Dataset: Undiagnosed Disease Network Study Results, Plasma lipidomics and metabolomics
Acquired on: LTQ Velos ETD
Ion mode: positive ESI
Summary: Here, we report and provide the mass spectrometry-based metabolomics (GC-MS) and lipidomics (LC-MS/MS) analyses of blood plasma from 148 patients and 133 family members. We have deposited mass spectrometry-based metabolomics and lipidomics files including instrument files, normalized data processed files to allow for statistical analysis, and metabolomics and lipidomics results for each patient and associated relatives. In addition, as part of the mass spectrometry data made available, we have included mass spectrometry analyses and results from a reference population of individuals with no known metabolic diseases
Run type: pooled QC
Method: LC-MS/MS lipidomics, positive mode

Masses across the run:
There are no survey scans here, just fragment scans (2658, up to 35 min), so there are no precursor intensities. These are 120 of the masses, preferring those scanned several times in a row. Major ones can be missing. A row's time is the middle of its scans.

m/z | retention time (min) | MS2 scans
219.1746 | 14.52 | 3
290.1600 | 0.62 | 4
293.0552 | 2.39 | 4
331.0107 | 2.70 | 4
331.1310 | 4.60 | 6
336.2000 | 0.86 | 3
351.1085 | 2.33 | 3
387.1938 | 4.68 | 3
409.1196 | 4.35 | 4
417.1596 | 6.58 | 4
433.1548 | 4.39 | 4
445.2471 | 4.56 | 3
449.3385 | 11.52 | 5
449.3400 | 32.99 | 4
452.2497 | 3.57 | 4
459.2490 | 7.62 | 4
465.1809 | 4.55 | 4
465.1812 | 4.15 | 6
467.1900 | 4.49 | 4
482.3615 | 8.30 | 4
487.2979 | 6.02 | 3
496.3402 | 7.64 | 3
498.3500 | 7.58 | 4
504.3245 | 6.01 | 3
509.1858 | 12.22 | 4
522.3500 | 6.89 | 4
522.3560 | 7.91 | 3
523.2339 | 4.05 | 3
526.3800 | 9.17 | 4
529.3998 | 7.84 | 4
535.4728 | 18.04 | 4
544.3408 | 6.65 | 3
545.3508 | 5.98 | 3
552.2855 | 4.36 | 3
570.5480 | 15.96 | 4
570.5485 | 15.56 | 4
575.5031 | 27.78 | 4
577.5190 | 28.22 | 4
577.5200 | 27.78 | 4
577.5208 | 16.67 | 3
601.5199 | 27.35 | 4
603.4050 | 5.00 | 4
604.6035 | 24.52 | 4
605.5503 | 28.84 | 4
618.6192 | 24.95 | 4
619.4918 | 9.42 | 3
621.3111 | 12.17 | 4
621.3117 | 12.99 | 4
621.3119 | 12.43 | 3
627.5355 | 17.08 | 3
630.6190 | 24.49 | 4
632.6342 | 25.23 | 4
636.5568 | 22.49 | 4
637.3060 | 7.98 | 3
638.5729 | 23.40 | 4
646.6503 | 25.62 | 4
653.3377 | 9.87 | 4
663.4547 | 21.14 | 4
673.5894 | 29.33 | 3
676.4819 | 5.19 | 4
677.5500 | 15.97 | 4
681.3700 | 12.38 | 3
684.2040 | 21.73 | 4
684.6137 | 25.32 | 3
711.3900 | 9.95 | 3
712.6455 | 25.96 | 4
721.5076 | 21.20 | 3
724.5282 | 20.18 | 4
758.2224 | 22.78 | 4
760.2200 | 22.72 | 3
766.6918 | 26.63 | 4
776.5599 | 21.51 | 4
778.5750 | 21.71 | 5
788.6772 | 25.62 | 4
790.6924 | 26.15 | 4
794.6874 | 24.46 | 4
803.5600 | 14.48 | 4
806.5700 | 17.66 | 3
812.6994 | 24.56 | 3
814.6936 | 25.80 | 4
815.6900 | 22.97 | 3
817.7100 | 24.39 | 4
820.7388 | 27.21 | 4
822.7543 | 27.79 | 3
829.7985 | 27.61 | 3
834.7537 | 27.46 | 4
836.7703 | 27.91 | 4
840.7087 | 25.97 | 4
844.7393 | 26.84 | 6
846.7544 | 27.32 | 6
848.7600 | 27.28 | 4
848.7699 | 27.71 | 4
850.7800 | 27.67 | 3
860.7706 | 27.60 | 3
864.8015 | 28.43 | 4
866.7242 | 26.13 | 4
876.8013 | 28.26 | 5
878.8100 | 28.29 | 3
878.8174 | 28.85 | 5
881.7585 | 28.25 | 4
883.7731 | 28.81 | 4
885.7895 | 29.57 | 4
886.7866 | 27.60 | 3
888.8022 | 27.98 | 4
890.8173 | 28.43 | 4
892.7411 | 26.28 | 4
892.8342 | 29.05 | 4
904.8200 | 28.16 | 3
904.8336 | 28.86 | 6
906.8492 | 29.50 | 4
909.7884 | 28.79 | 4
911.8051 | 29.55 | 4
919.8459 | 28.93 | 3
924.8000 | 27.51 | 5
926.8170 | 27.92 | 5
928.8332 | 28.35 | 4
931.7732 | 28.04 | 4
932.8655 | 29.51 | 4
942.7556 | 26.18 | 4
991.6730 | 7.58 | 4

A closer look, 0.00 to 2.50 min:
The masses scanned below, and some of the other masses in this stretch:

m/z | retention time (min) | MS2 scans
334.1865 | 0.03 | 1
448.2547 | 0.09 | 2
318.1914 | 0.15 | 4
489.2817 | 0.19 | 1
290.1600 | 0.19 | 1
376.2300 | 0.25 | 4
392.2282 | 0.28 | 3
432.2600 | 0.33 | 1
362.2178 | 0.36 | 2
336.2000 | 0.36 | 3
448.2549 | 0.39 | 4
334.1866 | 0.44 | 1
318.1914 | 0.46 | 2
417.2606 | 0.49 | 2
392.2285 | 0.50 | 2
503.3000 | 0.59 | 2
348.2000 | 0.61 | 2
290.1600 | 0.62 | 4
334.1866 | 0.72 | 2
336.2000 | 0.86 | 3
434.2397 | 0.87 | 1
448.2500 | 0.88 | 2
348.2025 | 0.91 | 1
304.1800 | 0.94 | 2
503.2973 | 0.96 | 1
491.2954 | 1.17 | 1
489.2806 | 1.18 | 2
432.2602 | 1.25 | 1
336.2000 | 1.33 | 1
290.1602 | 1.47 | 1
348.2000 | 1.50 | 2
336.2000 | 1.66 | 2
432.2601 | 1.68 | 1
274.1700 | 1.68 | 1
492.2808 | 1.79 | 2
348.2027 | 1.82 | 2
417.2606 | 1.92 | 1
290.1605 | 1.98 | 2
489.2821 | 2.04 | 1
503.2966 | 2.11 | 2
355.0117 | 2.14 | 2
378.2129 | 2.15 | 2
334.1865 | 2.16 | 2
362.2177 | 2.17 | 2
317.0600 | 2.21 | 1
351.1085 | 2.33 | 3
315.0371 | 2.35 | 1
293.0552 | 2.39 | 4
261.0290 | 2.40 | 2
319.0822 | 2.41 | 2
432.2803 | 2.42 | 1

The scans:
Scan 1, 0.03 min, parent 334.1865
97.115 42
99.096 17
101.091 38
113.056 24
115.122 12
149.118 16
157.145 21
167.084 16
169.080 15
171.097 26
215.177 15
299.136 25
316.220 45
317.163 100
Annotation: By mass alone: 157.145 C7H17N4+, 149.118 C7H17O3+.

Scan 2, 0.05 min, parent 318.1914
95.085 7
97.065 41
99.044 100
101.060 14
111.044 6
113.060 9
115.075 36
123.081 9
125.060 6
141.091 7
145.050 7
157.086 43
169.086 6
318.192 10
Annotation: C15H28NO6+; most likely C15H24O6 as [M+NH4]+. No structure assigned. Confidence 0.88.
Annotated peaks:
318.192 = precursor
169.086 = C9H13O3+
157.086 = C8H13O3+
145.050 = C6H9O4+
141.091 = C8H13O2+
125.060 = C7H9O2+
123.081 = C8H11O+
115.075 = C6H11O2+
113.060 = C6H9O2+
111.044 = C6H7O2+
101.060 = C5H9O2+
99.044 = C5H7O2+
97.065 = C6H9O+
95.085 = C7H11+
Candidates for C15H24O6 [M+NH4]+, with the chance of each:
CC=COC1C(C2COC(C)(C)O2)OC2OC(C)(C)OC21, p=0.11
other, p=0.89

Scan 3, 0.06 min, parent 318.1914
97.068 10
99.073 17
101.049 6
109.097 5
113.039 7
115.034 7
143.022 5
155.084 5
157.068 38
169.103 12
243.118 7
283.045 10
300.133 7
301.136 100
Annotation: Composition C15H28NO6+; not identified further. This scan alone may not settle the call. Much of the strong signal is not assigned to this ion.

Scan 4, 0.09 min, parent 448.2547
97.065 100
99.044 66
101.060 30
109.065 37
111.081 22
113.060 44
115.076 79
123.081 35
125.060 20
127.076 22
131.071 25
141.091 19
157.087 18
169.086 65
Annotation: Tentative composition C21H38NO9+. Confidence 0.59.
Annotated peaks:
169.086 = C9H13O3+
157.087 = C8H13O3+
141.091 = C8H13O2+
131.071 = C6H11O3+
127.076 = C7H11O2+
125.060 = C7H9O2+
123.081 = C8H11O+
115.076 = C6H11O2+
113.060 = C6H9O2+
111.081 = C7H11O+
109.065 = C7H9O+
101.060 = C5H9O2+
99.044 = C5H7O2+
97.065 = C6H9O+

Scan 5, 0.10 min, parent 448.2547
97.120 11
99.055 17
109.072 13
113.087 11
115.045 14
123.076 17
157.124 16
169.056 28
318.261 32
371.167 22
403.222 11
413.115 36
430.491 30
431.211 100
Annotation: By mass alone: 99.055 C4H7N2O+.

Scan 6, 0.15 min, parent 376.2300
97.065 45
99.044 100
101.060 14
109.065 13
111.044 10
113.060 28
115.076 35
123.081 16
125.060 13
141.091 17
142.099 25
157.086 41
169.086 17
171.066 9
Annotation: Tentative formulas, best first: C16H35NNaO7+ 0.79. Top candidate: [M+Na]+ of C16H35NO7. If C16H35NNaO7+: assigned product ions: 171.066 C8H11O4+, 169.086 C9H13O3+, 157.086 C8H13O3+, 141.091 C8H13O2+, 125.060 C7H9O2+, 123.081 C8H11O+, 115.076 C6H11O2+, 113.060 C6H9O2+, 111.044 C6H7O2+, 109.065 C7H9O+, 101.060 C5H9O2+, 99.044 C5H7O2+, 97.065 C6H9O+.

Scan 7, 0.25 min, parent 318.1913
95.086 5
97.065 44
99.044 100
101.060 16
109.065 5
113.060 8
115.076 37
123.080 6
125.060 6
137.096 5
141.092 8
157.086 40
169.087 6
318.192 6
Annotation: C15H28NO6+; most likely C15H24O6 as [M+NH4]+. No structure assigned. Confidence 0.87.
Annotated peaks:
318.192 = precursor
169.087 = C9H13O3+
157.086 = C8H13O3+
141.092 = C8H13O2+
137.096 = C9H13O+
125.060 = C7H9O2+
123.080 = C8H11O+
115.076 = C6H11O2+
113.060 = C6H9O2+
109.065 = C7H9O+
101.060 = C5H9O2+
99.044 = C5H7O2+
97.065 = C6H9O+
95.086 = C7H11+
Candidates for C15H24O6 [M+NH4]+, with the chance of each:
CC=COC1C(C2COC(C)(C)O2)OC2OC(C)(C)OC21, p=0.11
other, p=0.89

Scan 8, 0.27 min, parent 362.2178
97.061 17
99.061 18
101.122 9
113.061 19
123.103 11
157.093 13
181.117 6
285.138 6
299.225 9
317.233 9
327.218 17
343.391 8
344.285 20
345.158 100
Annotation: Composition C17H32NO7+; not identified further. This scan alone may not settle the call. Much of the strong signal is not assigned to this ion.

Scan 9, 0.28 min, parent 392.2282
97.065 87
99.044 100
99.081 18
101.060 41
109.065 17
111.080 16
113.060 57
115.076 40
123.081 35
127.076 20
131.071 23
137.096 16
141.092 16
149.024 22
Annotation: Tentative composition C18H34NO8+. Confidence 0.64.
Annotated peaks:
149.024 = C8H5O3+
137.096 = C9H13O+
131.071 = C6H11O3+
127.076 = C7H11O2+
123.081 = C8H11O+
115.076 = C6H11O2+
113.060 = C6H9O2+
111.080 = C7H11O+
109.065 = C7H9O+
101.060 = C5H9O2+
99.081 = C6H11O+
99.044 = C5H7O2+
97.065 = C6H9O+

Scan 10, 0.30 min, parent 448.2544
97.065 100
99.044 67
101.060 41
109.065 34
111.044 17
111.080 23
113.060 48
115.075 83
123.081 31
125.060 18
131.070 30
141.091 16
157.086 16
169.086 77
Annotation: Tentative composition C21H38NO9+. Confidence 0.59.
Annotated peaks:
169.086 = C9H13O3+
157.086 = C8H13O3+
141.091 = C8H13O2+
131.070 = C6H11O3+
125.060 = C7H9O2+
123.081 = C8H11O+
115.075 = C6H11O2+
113.060 = C6H9O2+
111.080 = C7H11O+
111.044 = C6H7O2+
109.065 = C7H9O+
101.060 = C5H9O2+
99.044 = C5H7O2+
97.065 = C6H9O+

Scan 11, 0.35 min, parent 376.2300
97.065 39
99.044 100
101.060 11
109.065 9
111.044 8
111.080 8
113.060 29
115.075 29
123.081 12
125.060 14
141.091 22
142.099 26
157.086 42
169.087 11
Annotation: Tentative formulas, best first: C16H35NNaO7+ 0.78. Top candidate: [M+Na]+ of C16H35NO7. If C16H35NNaO7+: assigned product ions: 169.087 C9H13O3+, 157.086 C8H13O3+, 141.091 C8H13O2+, 125.060 C7H9O2+, 123.081 C8H11O+, 115.075 C6H11O2+, 113.060 C6H9O2+, 111.080 C7H11O+, 111.044 C6H7O2+, 109.065 C7H9O+, 101.060 C5H9O2+, 99.044 C5H7O2+, 97.065 C6H9O+.

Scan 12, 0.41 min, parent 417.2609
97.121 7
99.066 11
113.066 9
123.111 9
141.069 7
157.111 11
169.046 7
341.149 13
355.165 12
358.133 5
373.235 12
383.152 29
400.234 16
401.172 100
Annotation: Precursor loses NH3 to 400.234. By mass alone: 99.066 C3H7N4+.

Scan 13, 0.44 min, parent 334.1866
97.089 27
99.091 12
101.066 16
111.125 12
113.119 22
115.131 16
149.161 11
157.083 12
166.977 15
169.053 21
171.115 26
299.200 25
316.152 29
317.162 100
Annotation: By mass alone: 99.091 C5H11N2+.

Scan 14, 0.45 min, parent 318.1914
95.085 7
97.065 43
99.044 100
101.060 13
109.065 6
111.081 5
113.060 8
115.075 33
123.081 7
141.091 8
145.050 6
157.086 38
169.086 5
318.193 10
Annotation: C15H28NO6+; most likely C15H24O6 as [M+NH4]+. No structure assigned. Confidence 0.88.
Annotated peaks:
318.193 = precursor
169.086 = C9H13O3+
157.086 = C8H13O3+
145.050 = C6H9O4+
141.091 = C8H13O2+
123.081 = C8H11O+
115.075 = C6H11O2+
113.060 = C6H9O2+
111.081 = C7H11O+
109.065 = C7H9O+
101.060 = C5H9O2+
99.044 = C5H7O2+
97.065 = C6H9O+
95.085 = C7H11+
Candidates for C15H24O6 [M+NH4]+, with the chance of each:
CC=COC1C(C2COC(C)(C)O2)OC2OC(C)(C)OC21, p=0.11
other, p=0.89

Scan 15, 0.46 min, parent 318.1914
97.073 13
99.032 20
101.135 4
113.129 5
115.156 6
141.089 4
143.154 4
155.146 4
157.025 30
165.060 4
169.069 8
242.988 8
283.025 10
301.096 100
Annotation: Composition C15H28NO6+; not identified further. This scan alone may not settle the call. Much of the strong signal is not assigned to this ion.

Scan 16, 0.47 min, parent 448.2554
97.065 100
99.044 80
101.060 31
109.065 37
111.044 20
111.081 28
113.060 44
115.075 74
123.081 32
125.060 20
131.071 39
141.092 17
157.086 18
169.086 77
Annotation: Tentative composition C21H38NO9+. Confidence 0.59.
Annotated peaks:
169.086 = C9H13O3+
157.086 = C8H13O3+
141.092 = C8H13O2+
131.071 = C6H11O3+
125.060 = C7H9O2+
123.081 = C8H11O+
115.075 = C6H11O2+
113.060 = C6H9O2+
111.081 = C7H11O+
111.044 = C6H7O2+
109.065 = C7H9O+
101.060 = C5H9O2+
99.044 = C5H7O2+
97.065 = C6H9O+

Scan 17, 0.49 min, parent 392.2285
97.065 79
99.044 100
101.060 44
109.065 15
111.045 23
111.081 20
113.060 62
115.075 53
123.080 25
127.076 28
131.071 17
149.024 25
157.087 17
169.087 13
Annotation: Tentative composition C18H34NO8+. Confidence 0.64.
Annotated peaks:
169.087 = C9H13O3+
157.087 = C8H13O3+
149.024 = C8H5O3+
131.071 = C6H11O3+
127.076 = C7H11O2+
123.080 = C8H11O+
115.075 = C6H11O2+
113.060 = C6H9O2+
111.081 = C7H11O+
111.045 = C6H7O2+
109.065 = C7H9O+
101.060 = C5H9O2+
99.044 = C5H7O2+
97.065 = C6H9O+

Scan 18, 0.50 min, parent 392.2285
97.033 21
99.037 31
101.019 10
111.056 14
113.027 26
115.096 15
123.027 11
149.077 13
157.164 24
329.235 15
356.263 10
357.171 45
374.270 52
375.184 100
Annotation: By mass alone: 111.056 C5H7N2O+.

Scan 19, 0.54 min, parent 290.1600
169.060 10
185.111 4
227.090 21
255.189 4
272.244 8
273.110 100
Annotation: Composition C13H24NO6+; not identified further. This scan alone may not settle the call. Much of the strong signal is not assigned to this ion.

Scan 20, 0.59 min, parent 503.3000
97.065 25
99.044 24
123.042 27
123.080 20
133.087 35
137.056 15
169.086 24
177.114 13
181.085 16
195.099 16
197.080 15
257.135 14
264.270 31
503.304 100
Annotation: Tentative composition C29H43O7+. This scan alone may not settle the call.

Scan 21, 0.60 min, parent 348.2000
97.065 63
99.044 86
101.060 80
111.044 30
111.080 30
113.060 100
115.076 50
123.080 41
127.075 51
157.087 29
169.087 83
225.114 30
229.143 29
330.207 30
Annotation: C16H30NO7+; most likely C16H26O7 as [M+NH4]+. No structure assigned. Confidence 0.78.
Annotated peaks:
169.087 = C9H13O3+
157.087 = C8H13O3+
127.075 = C7H11O2+
123.080 = C8H11O+
115.076 = C6H11O2+
113.060 = C6H9O2+
111.080 = C7H11O+
111.044 = C6H7O2+
101.060 = C5H9O2+
99.044 = C5H7O2+
97.065 = C6H9O+

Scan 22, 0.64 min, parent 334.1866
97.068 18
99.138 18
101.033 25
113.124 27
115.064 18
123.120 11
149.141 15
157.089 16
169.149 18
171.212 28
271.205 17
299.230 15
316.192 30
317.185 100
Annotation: By mass alone: 149.141 C5H17N4O+.

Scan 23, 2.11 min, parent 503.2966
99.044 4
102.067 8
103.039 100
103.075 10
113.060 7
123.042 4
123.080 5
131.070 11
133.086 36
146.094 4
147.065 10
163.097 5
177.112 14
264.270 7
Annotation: Tentative formulas, best first: C24H43N2O9+ 0.32. By mass alone: 163.097 C7H15O4+, 133.086 C6H13O3+, 131.070 C6H11O3+, 103.039 C4H7O3+. Possible markers: 133.086 (polyethylene glycol unit).

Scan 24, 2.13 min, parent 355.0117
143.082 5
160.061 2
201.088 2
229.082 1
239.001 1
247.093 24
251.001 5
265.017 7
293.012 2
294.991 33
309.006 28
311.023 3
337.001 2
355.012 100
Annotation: Precursor loses CH2O2 to 309.006, C2H4O2 to 294.991. By mass alone: 143.082 C6H11N2O2+.

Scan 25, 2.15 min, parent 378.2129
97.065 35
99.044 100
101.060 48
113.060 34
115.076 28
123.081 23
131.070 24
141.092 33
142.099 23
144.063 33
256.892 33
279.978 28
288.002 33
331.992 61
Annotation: Tentative composition C17H32NO8+. The call may need more than this one scan. Confidence 0.52.
Annotated peaks:
141.092 = C8H13O2+
131.070 = C6H11O3+
123.081 = C8H11O+
115.076 = C6H11O2+
113.060 = C6H9O2+
101.060 = C5H9O2+
99.044 = C5H7O2+
97.065 = C6H9O+

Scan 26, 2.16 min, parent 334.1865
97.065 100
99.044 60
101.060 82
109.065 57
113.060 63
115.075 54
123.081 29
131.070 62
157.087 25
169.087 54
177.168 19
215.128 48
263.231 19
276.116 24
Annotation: C15H28NO7+; most likely C15H24O7 as [M+NH4]+. No structure assigned. Confidence 0.76.
Annotated peaks:
215.128 = C11H19O4+
169.087 = C9H13O3+
157.087 = C8H13O3+
131.070 = C6H11O3+
123.081 = C8H11O+
115.075 = C6H11O2+
113.060 = C6H9O2+
109.065 = C7H9O+
101.060 = C5H9O2+
99.044 = C5H7O2+
97.065 = C6H9O+

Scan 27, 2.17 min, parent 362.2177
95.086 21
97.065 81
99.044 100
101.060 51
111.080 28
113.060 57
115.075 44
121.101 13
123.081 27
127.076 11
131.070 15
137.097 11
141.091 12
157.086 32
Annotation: C17H32NO7+; most likely C17H28O7 as [M+NH4]+. No structure assigned. Confidence 0.79.
Annotated peaks:
157.086 = C8H13O3+
141.091 = C8H13O2+
137.097 = C9H13O+
131.070 = C6H11O3+
127.076 = C7H11O2+
123.081 = C8H11O+
121.101 = C9H13+
115.075 = C6H11O2+
113.060 = C6H9O2+
111.080 = C7H11O+
101.060 = C5H9O2+
99.044 = C5H7O2+
97.065 = C6H9O+
95.086 = C7H11+

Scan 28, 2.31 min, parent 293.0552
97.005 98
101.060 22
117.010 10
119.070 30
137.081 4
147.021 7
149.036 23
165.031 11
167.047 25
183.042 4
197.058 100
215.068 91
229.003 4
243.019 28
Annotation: Reads as inorganic or metal-containing ion. This scan alone may not settle the call. Confidence 0.77.

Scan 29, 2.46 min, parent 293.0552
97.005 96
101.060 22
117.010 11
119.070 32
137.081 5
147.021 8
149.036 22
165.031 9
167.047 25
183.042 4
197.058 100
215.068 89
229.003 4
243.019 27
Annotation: Reads as inorganic or metal-containing ion. This scan alone may not settle the call. Confidence 0.78.

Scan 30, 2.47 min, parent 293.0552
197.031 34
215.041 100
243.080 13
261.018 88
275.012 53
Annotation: Reads as inorganic or metal-containing ion. This scan alone may not settle the call. Confidence 0.78.

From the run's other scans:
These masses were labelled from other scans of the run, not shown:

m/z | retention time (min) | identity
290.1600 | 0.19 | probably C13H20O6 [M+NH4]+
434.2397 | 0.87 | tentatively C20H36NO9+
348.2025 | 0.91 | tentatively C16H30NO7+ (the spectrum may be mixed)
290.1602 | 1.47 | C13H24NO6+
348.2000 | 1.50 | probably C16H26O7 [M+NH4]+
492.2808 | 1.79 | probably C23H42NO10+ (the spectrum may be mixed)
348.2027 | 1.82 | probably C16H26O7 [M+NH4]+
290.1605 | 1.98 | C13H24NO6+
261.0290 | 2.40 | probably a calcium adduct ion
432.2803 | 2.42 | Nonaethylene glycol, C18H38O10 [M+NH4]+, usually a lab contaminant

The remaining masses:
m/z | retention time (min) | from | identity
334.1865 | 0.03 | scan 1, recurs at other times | unknown (perhaps background, or a peak's tail)
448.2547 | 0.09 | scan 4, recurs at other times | tentatively C21H38NO9+ (perhaps background, or a peak's tail)
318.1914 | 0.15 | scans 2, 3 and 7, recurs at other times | probably C15H24O6 [M+NH4]+ (perhaps background, or a peak's tail)
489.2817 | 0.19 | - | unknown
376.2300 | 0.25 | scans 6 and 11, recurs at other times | unknown (perhaps background, or a peak's tail)
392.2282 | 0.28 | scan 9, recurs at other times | tentatively C18H34NO8+ (perhaps background, or a peak's tail)
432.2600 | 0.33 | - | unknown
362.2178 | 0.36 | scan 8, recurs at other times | probably C17H32NO7+ (the spectrum may be mixed) (perhaps background, or a peak's tail)
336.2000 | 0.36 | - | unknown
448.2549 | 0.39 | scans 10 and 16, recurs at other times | tentatively C21H38NO9+ (perhaps background, or a peak's tail)
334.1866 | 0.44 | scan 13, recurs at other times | unknown (perhaps background, or a peak's tail)
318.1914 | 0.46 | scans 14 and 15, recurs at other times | probably C15H24O6 [M+NH4]+ (perhaps background, or a peak's tail)
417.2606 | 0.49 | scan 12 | unknown
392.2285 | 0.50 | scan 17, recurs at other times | tentatively C18H34NO8+ (perhaps background, or a peak's tail)
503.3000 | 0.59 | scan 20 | tentatively C29H43O7+
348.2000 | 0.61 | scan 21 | probably C16H26O7 [M+NH4]+
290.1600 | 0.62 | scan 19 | probably C13H24NO6+ (the spectrum may be mixed)
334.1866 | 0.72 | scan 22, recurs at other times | unknown (perhaps background, or a peak's tail)
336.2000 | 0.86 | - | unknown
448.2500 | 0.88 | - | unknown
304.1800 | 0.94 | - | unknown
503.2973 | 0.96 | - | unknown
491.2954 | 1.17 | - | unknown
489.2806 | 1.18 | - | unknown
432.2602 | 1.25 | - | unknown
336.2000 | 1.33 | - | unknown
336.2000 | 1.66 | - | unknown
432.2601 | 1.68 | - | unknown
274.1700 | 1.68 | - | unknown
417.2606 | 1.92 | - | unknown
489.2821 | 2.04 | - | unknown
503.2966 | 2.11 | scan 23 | unknown
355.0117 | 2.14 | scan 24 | unknown
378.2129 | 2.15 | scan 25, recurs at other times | tentatively C17H32NO8+ (perhaps background, or a peak's tail)
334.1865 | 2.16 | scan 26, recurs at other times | probably C15H24O7 [M+NH4]+ (perhaps background, or a peak's tail)
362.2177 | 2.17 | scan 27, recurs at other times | probably C17H28O7 [M+NH4]+ (perhaps background, or a peak's tail)
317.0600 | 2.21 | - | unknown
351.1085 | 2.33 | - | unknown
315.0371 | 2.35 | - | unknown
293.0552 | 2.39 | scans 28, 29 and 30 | probably an inorganic or metal-containing ion
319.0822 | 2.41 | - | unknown